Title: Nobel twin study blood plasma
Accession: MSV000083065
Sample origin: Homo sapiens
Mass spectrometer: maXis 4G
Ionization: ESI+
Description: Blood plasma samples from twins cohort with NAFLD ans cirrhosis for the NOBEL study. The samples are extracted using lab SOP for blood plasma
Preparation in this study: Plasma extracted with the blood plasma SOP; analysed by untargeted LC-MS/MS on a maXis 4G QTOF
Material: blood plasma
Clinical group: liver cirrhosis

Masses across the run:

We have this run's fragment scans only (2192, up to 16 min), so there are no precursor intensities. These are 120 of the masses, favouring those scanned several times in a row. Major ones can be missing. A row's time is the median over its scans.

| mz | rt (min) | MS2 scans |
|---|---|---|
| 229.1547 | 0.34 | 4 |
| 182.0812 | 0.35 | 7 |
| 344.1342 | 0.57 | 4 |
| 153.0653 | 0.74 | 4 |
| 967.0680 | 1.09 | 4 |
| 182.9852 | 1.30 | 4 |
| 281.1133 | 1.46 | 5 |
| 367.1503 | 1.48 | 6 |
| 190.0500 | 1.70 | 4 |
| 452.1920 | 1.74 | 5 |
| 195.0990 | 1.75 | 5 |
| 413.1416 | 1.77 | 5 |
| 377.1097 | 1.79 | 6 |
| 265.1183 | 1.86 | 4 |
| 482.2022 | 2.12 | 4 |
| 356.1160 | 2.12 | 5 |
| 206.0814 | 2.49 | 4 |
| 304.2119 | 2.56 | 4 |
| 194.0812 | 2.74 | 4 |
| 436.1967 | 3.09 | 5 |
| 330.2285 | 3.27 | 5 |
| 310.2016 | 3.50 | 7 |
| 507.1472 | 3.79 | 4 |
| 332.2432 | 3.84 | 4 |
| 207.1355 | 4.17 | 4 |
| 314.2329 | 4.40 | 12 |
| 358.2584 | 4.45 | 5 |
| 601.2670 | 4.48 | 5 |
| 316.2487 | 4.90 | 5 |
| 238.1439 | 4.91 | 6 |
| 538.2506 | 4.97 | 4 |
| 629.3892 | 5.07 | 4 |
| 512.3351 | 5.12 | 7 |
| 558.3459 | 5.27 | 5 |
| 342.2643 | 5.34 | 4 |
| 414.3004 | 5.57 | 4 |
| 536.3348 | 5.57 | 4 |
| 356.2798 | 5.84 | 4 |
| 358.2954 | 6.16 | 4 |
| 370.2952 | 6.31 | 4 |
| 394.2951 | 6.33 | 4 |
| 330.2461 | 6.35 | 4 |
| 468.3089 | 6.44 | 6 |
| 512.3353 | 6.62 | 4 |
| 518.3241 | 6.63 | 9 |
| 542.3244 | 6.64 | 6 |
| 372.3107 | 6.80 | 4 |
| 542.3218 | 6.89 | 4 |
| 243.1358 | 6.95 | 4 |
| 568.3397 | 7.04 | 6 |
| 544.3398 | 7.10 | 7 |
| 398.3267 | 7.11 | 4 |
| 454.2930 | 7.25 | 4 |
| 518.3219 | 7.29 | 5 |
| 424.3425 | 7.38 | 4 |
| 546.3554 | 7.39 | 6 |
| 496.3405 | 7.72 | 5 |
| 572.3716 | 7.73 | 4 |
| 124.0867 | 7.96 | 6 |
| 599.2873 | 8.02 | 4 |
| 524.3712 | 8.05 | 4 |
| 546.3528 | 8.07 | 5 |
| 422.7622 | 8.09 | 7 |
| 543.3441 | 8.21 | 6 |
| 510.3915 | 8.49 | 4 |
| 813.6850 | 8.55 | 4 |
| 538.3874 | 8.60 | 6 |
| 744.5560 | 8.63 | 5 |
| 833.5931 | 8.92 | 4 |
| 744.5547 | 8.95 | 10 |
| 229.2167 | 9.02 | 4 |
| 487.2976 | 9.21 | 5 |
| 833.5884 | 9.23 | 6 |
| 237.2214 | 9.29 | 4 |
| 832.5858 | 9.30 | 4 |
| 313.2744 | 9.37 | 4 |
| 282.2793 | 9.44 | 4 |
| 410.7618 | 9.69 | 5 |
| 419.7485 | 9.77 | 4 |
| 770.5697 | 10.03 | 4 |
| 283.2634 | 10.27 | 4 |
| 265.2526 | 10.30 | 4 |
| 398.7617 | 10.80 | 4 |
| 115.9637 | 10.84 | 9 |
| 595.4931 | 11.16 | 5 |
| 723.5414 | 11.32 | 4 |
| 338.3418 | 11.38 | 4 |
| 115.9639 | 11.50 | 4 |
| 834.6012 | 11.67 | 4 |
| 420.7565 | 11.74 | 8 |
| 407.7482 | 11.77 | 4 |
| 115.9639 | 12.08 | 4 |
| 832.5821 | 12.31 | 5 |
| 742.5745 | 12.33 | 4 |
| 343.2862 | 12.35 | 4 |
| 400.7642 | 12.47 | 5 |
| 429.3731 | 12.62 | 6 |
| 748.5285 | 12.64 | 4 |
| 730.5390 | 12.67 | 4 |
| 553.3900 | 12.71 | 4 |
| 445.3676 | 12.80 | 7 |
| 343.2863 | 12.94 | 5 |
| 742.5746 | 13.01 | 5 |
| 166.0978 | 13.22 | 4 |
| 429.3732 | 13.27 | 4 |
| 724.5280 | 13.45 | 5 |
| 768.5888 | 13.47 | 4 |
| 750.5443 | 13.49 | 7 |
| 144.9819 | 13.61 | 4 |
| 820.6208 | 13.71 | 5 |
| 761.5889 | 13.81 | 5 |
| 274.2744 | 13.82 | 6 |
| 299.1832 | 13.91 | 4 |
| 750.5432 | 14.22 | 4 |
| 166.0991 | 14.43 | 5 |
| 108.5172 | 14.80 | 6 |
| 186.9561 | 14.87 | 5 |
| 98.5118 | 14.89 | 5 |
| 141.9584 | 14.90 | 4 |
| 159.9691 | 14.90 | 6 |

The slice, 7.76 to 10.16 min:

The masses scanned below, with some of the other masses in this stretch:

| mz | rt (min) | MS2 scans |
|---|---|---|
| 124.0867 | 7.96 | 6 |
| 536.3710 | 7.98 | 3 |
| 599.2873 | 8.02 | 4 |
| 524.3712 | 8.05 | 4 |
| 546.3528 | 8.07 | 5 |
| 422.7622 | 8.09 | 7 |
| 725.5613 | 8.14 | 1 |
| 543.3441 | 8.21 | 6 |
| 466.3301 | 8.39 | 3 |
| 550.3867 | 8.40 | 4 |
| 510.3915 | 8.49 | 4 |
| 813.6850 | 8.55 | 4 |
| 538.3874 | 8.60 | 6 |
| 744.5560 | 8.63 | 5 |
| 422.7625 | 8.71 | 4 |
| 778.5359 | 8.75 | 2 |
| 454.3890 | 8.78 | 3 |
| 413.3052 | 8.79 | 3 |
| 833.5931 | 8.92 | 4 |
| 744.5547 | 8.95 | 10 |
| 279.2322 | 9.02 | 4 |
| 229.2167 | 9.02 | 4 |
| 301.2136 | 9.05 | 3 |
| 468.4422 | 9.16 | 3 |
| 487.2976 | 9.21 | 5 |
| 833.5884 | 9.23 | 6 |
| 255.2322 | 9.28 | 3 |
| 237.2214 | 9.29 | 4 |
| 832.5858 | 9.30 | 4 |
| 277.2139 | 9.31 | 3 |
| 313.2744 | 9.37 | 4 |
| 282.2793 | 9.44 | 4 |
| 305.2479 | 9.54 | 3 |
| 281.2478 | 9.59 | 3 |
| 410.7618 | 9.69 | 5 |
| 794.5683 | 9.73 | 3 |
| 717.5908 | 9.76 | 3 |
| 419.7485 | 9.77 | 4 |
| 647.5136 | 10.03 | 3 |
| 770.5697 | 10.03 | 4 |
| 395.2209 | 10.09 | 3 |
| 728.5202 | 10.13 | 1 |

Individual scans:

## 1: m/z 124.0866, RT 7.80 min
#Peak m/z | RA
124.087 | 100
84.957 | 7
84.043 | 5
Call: Ion formula probably C6H10N3+. A better scan would help confirm this.

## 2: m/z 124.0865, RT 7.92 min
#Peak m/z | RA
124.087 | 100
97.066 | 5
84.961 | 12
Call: Ion formula probably C6H10N3+. A better scan would help confirm this.

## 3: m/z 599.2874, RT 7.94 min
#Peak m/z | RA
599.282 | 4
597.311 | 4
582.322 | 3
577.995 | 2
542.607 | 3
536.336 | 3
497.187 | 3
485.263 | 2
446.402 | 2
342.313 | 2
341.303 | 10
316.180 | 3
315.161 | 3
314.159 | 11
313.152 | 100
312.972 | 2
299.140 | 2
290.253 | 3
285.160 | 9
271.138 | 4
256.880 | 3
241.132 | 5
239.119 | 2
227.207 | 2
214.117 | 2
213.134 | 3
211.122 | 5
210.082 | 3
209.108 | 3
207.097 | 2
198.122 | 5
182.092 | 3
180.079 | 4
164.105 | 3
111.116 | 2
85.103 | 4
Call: Fragment formulas: 314.159 C15H24NO6+, 285.160 C17H21N2O2+. C34H39N4O6+; most likely C34H38N4O6 as [M+H]+. No structure assigned. Confidence 0.93. Class: Tetrapyrroles and derivatives.
Candidates for C34H38N4O6 [M+H]+, with the chance of each: 0.15 C=CC1=C(C)C(=Cc2[nH]c(Cc3[nH]c(C=C4NC(=O)C(C)=C4C=C)c(C)c3CCC(=O)O)c(CCC(=O)OC)c2C)NC1=O; 0.09 C=CC1=C(C)C(=O)NC1=Cc1[nH]c(C(C)c2[nH]c(C=C3NC(=O)C(C)=C3C=C)c(C)c2CCC(=O)O)c(CCC(=O)O)c1C; 0.07 C=CC1=C(C)C(=Cc2[nH]c(Cc3[nH]c(C=C4NC(=O)C(C)=C4C=C)c(C)c3CCC(=O)OC)c(CCC(=O)O)c2C)NC1=O; 0.06 C=CC1=C(C)C(=O)NC1=Cc1[nH]c(Cc2[nH]c(C=C3NC(=O)C(C)=C3C=C)c(C)c2CCC(=O)OC)c(CCC(=O)O)c1C; 0.04 C=CC1=C(C)C(=Cc2[nH]c(Cc3[nH]c(C=C4NC(=O)C(C=C)=C4C)c(C)c3CCC(=O)OC)c(CCC(=O)O)c2C)NC1=O; 0.59 none of these

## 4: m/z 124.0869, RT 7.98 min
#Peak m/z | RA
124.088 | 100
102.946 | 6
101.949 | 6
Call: Ion formula probably C6H10N3+. A better scan would help confirm this.

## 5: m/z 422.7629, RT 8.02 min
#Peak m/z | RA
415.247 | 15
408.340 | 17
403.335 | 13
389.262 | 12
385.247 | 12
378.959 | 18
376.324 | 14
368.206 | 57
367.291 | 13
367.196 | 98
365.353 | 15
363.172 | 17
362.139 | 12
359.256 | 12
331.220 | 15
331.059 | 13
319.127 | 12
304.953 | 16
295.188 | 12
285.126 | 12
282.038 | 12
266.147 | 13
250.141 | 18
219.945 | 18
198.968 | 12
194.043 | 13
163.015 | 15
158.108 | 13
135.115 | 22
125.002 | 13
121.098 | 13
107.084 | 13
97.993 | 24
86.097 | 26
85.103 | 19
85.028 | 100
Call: Low-mass fragments fit 86.097 C5H12N+, 85.028 C4H5O2+. No confident formula. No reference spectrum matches.

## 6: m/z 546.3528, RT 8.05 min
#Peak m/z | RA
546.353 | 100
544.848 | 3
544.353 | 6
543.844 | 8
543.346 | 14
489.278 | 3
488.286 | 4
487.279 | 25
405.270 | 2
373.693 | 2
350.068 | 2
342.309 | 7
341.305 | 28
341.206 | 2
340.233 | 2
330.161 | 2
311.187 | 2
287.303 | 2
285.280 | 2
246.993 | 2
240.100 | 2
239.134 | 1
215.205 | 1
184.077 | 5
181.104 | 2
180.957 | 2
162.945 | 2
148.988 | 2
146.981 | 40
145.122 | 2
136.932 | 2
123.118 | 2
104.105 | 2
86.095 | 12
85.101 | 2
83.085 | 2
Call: Precursor loses C3H9N to 487.279. Fragment formulas: 487.279 C23H45NaO7P+, 341.305 C21H41O3+, 285.280 C18H37O2+, 146.981 C2H5NaO4P+, 85.101 C6H13+, 83.085 C6H11+. Probably LPC 18:0, C26H54NO7P, as [M+Na]+. Confidence 0.75.

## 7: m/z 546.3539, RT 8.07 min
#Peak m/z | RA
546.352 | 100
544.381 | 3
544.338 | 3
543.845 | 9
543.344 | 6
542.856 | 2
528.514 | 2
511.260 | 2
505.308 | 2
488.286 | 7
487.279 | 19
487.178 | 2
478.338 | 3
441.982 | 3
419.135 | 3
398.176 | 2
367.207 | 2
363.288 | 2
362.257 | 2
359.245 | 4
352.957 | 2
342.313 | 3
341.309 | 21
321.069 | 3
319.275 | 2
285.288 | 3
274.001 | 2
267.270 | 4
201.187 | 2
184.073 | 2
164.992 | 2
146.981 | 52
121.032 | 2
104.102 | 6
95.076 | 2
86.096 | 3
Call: Precursor loses C3H9N to 487.279. Peaks explained: 487.279 C23H45NaO7P+, 164.992 C2H7NaO5P+, 146.981 C2H5NaO4P+, 86.096 C5H12N+. Probably LPC 18:0, C26H54NO7P, as [M+Na]+. Confidence 0.72.

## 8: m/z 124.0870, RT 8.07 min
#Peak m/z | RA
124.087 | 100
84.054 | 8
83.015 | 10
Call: Ion formula probably C6H10N3+. A better scan would help confirm this.

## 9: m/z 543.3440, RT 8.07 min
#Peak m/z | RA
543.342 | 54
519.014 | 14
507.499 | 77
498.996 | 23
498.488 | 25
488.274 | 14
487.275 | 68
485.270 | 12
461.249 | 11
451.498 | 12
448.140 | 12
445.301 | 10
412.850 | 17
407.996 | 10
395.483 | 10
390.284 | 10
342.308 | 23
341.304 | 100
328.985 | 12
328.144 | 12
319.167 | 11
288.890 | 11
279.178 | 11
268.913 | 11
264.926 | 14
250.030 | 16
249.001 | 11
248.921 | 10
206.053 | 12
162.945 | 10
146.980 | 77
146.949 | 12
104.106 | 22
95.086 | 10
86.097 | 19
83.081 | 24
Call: Low-mass fragments fit 95.086 C7H11+, 86.097 C5H12N+. No confident formula. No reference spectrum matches.

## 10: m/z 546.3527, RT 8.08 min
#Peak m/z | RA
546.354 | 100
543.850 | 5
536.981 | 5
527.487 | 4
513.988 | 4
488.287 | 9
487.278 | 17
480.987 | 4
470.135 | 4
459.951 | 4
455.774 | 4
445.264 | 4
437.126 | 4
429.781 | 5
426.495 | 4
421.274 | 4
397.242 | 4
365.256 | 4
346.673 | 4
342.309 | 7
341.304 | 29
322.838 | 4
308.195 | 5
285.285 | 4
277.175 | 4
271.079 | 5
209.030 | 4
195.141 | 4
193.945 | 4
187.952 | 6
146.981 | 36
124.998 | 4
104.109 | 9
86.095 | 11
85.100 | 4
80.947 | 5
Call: Precursor loses C3H9N to 487.278. Fragment formulas: 487.278 C23H45NaO7P+, 341.304 C21H41O3+, 146.981 C2H5NaO4P+. Tentatively the lipid LPC 18:0 (C26H54NO7P, [M+Na]+).

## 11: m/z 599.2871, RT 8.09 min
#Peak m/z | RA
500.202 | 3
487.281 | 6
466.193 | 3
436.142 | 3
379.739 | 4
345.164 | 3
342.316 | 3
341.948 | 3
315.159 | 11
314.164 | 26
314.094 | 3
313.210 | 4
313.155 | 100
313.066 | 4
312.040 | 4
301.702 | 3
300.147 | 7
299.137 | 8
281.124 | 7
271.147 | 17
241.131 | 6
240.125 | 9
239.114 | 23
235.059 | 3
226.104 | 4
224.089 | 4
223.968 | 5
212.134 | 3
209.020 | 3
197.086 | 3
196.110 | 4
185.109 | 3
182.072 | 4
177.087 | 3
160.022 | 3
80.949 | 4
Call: Assigned product ions: 315.159 C19H23O4+, 314.164 C21H20N3+, 313.155 C18H21N2O3+, 281.124 C12H17N4O4+, 239.114 C10H15N4O3+. Ion formula probably C34H39N4O6+. Confidence 0.80. Class: Tetrapyrroles and derivatives.

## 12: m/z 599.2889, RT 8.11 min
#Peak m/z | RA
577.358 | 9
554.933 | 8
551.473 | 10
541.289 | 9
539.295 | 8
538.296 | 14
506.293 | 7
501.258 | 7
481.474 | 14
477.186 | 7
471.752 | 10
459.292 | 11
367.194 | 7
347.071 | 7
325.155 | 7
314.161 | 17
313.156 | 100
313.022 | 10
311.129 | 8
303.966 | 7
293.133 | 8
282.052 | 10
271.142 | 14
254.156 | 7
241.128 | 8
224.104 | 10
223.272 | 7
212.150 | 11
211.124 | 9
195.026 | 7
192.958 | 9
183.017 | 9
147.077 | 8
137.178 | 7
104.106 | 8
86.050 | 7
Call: C34H39N4O6+; most likely C34H38N4O6 as [M+H]+. No structure assigned. Confidence 0.88. Class: Tetrapyrroles and derivatives. A better scan would help confirm this.
Candidates for C34H38N4O6 [M+H]+, with the chance of each: 0.14 C=CC1=C(C)C(=Cc2[nH]c(Cc3[nH]c(C=C4NC(=O)C(C)=C4C=C)c(C)c3CCC(=O)O)c(CCC(=O)OC)c2C)NC1=O; 0.08 C=CC1=C(C)C(=O)NC1=Cc1[nH]c(C(C)c2[nH]c(C=C3NC(=O)C(C)=C3C=C)c(C)c2CCC(=O)O)c(CCC(=O)O)c1C; 0.06 C=CC1=C(C)C(=Cc2[nH]c(Cc3[nH]c(C=C4NC(=O)C(C)=C4C=C)c(C)c3CCC(=O)OC)c(CCC(=O)O)c2C)NC1=O; 0.04 C=CC1=C(C)C(=O)NC1=Cc1[nH]c(Cc2[nH]c(C=C3NC(=O)C(C)=C3C=C)c(C)c2CCC(=O)OC)c(CCC(=O)O)c1C; 0.68 none of these

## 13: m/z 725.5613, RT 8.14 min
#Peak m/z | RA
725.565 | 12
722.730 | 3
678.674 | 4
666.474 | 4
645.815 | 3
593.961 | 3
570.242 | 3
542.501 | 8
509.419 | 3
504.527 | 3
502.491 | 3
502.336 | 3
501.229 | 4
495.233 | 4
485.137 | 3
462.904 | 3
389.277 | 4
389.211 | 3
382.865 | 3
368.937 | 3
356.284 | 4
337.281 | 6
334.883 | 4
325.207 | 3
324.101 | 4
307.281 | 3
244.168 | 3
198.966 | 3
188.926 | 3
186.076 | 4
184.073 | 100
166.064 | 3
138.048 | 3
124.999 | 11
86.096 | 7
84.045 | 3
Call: Tentatively the lipid SM 36:4;O2 (C41H77N2O6P, [M+H]+). A better scan would help confirm this. Confidence 0.57.

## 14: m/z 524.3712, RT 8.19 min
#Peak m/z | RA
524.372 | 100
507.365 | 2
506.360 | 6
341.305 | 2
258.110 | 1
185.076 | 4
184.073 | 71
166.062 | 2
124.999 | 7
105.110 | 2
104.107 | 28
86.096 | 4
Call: Elutes with scan 6, and together they fit one molecule, C26H54NO7P, as [M+Na]+ there and [M+H]+ here. lysophosphatidylcholine; LPC 18:0; C26H54NO7P; [M+H]+. Branching and the place of the chain on the backbone are not determined.

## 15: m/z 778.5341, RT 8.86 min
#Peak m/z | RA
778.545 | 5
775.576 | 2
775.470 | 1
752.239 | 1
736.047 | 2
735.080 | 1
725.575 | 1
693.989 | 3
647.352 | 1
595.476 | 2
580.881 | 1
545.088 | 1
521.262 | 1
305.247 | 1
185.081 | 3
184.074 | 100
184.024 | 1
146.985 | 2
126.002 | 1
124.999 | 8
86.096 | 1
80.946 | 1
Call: The ion is C42H78NNaO8P+. Confidence 0.96. Class: Glycerophospholipids. Another ion of the same compound would help confirm this.

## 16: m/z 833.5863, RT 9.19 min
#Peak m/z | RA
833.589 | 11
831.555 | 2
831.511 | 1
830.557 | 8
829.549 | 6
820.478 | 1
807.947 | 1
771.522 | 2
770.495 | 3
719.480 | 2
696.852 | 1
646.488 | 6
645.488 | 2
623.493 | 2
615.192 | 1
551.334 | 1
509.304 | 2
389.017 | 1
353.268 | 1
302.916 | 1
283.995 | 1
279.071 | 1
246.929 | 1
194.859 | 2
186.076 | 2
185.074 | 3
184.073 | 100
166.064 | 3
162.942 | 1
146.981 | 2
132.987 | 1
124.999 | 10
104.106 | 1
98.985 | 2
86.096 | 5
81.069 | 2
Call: Probably PC 40:7, C48H82NO8P, as [M+H]+. What was isolated is the M+1 isotope of that ion. Confidence 0.80.

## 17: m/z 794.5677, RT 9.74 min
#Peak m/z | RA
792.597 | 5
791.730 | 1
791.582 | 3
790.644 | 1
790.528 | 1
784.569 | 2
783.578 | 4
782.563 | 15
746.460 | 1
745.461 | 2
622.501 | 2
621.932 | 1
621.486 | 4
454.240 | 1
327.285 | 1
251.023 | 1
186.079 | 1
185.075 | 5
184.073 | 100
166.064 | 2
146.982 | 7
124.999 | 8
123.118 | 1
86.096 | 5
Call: Peaks explained: 184.073 C5H15NO4P+, 86.096 C5H12N+. C45H81NO8P+; most likely C45H80NO8P as [M+H]+. No structure assigned. Confidence 1.00. Class: Glycerophospholipids.

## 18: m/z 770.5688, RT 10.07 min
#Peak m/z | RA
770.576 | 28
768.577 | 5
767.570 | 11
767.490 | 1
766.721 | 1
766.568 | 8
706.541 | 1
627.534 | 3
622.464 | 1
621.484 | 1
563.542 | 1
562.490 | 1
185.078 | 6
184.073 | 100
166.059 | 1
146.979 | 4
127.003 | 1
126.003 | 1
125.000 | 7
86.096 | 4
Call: Assigned product ions: 184.073 C5H15NO4P+, 125.000 C2H6O4P+. C43H81NO8P+; most likely C43H80NO8P as [M+H]+. No structure assigned. Confidence 0.95. Class: Glycerophospholipids.

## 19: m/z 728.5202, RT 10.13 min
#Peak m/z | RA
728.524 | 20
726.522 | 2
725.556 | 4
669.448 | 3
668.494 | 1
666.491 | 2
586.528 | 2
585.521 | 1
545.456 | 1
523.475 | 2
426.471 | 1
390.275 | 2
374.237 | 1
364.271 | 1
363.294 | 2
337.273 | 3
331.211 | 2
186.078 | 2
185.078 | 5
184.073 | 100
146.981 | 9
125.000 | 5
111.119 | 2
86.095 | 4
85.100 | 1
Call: Ion formula probably C38H76NNaO8P+. Confidence 0.87. Class: Glycerophospholipids.

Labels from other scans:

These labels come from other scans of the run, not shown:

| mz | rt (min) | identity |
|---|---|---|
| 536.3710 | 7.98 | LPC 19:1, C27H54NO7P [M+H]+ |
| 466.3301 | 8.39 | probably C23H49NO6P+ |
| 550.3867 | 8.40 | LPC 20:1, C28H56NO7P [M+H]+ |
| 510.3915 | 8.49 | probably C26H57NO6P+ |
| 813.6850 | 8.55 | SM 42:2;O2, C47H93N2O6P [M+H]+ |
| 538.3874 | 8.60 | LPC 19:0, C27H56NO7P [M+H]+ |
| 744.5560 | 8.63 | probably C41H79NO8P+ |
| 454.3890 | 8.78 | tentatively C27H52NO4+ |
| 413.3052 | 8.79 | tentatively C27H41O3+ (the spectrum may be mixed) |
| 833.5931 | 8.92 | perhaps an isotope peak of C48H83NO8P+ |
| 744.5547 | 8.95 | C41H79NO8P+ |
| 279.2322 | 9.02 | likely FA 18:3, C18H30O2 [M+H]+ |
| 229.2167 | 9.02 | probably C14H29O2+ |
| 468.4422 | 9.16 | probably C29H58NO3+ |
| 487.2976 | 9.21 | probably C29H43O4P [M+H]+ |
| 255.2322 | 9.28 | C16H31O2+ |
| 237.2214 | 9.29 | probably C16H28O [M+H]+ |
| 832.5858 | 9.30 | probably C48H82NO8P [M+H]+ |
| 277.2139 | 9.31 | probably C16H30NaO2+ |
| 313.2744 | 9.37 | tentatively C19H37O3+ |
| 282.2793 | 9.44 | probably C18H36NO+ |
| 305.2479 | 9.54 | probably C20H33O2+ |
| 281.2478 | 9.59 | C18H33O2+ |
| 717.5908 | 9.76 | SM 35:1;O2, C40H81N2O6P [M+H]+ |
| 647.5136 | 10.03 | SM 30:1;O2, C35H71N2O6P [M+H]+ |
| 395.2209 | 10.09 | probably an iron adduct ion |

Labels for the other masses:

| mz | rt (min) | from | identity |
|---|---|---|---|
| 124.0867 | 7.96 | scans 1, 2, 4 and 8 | tentatively C6H10N3+ |
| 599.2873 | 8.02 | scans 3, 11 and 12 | probably C34H38N4O6 [M+H]+ |
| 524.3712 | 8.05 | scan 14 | LPC 18:0, C26H54NO7P [M+H]+ |
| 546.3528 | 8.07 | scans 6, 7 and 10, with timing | probably [M+Na]+ of the molecule that gives 524.3712 (LPC 18:0) |
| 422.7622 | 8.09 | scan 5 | unassigned |
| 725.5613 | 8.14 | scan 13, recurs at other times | tentatively SM 36:4;O2, C41H77N2O6P [M+H]+ (perhaps background, or a peak's tail) |
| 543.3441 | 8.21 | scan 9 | unassigned |
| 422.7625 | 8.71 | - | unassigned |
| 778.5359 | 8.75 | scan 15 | probably C42H78NNaO8P+ |
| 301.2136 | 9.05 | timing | probably [M+Na]+ of the molecule that gives 279.2322 (likely FA 18:3) |
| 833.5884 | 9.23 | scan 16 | perhaps an isotope peak of C48H83NO8P+ |
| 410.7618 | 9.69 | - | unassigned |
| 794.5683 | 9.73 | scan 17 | probably C45H80NO8P [M+H]+ |
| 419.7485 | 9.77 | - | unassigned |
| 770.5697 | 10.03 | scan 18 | probably C43H80NO8P [M+H]+ |
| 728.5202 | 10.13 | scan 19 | tentatively C38H76NNaO8P+ |

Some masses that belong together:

- At 8.05 min, 2 masses probably come from one molecule, LPC 18:0 (C26H54NO7P): 524.3712 [M+H]+ and 546.3528 [M+Na]+.
- At 9.02 min, 2 masses probably come from one molecule, likely FA 18:3 (C18H30O2): 279.2322 [M+H]+ and 301.2136 [M+Na]+.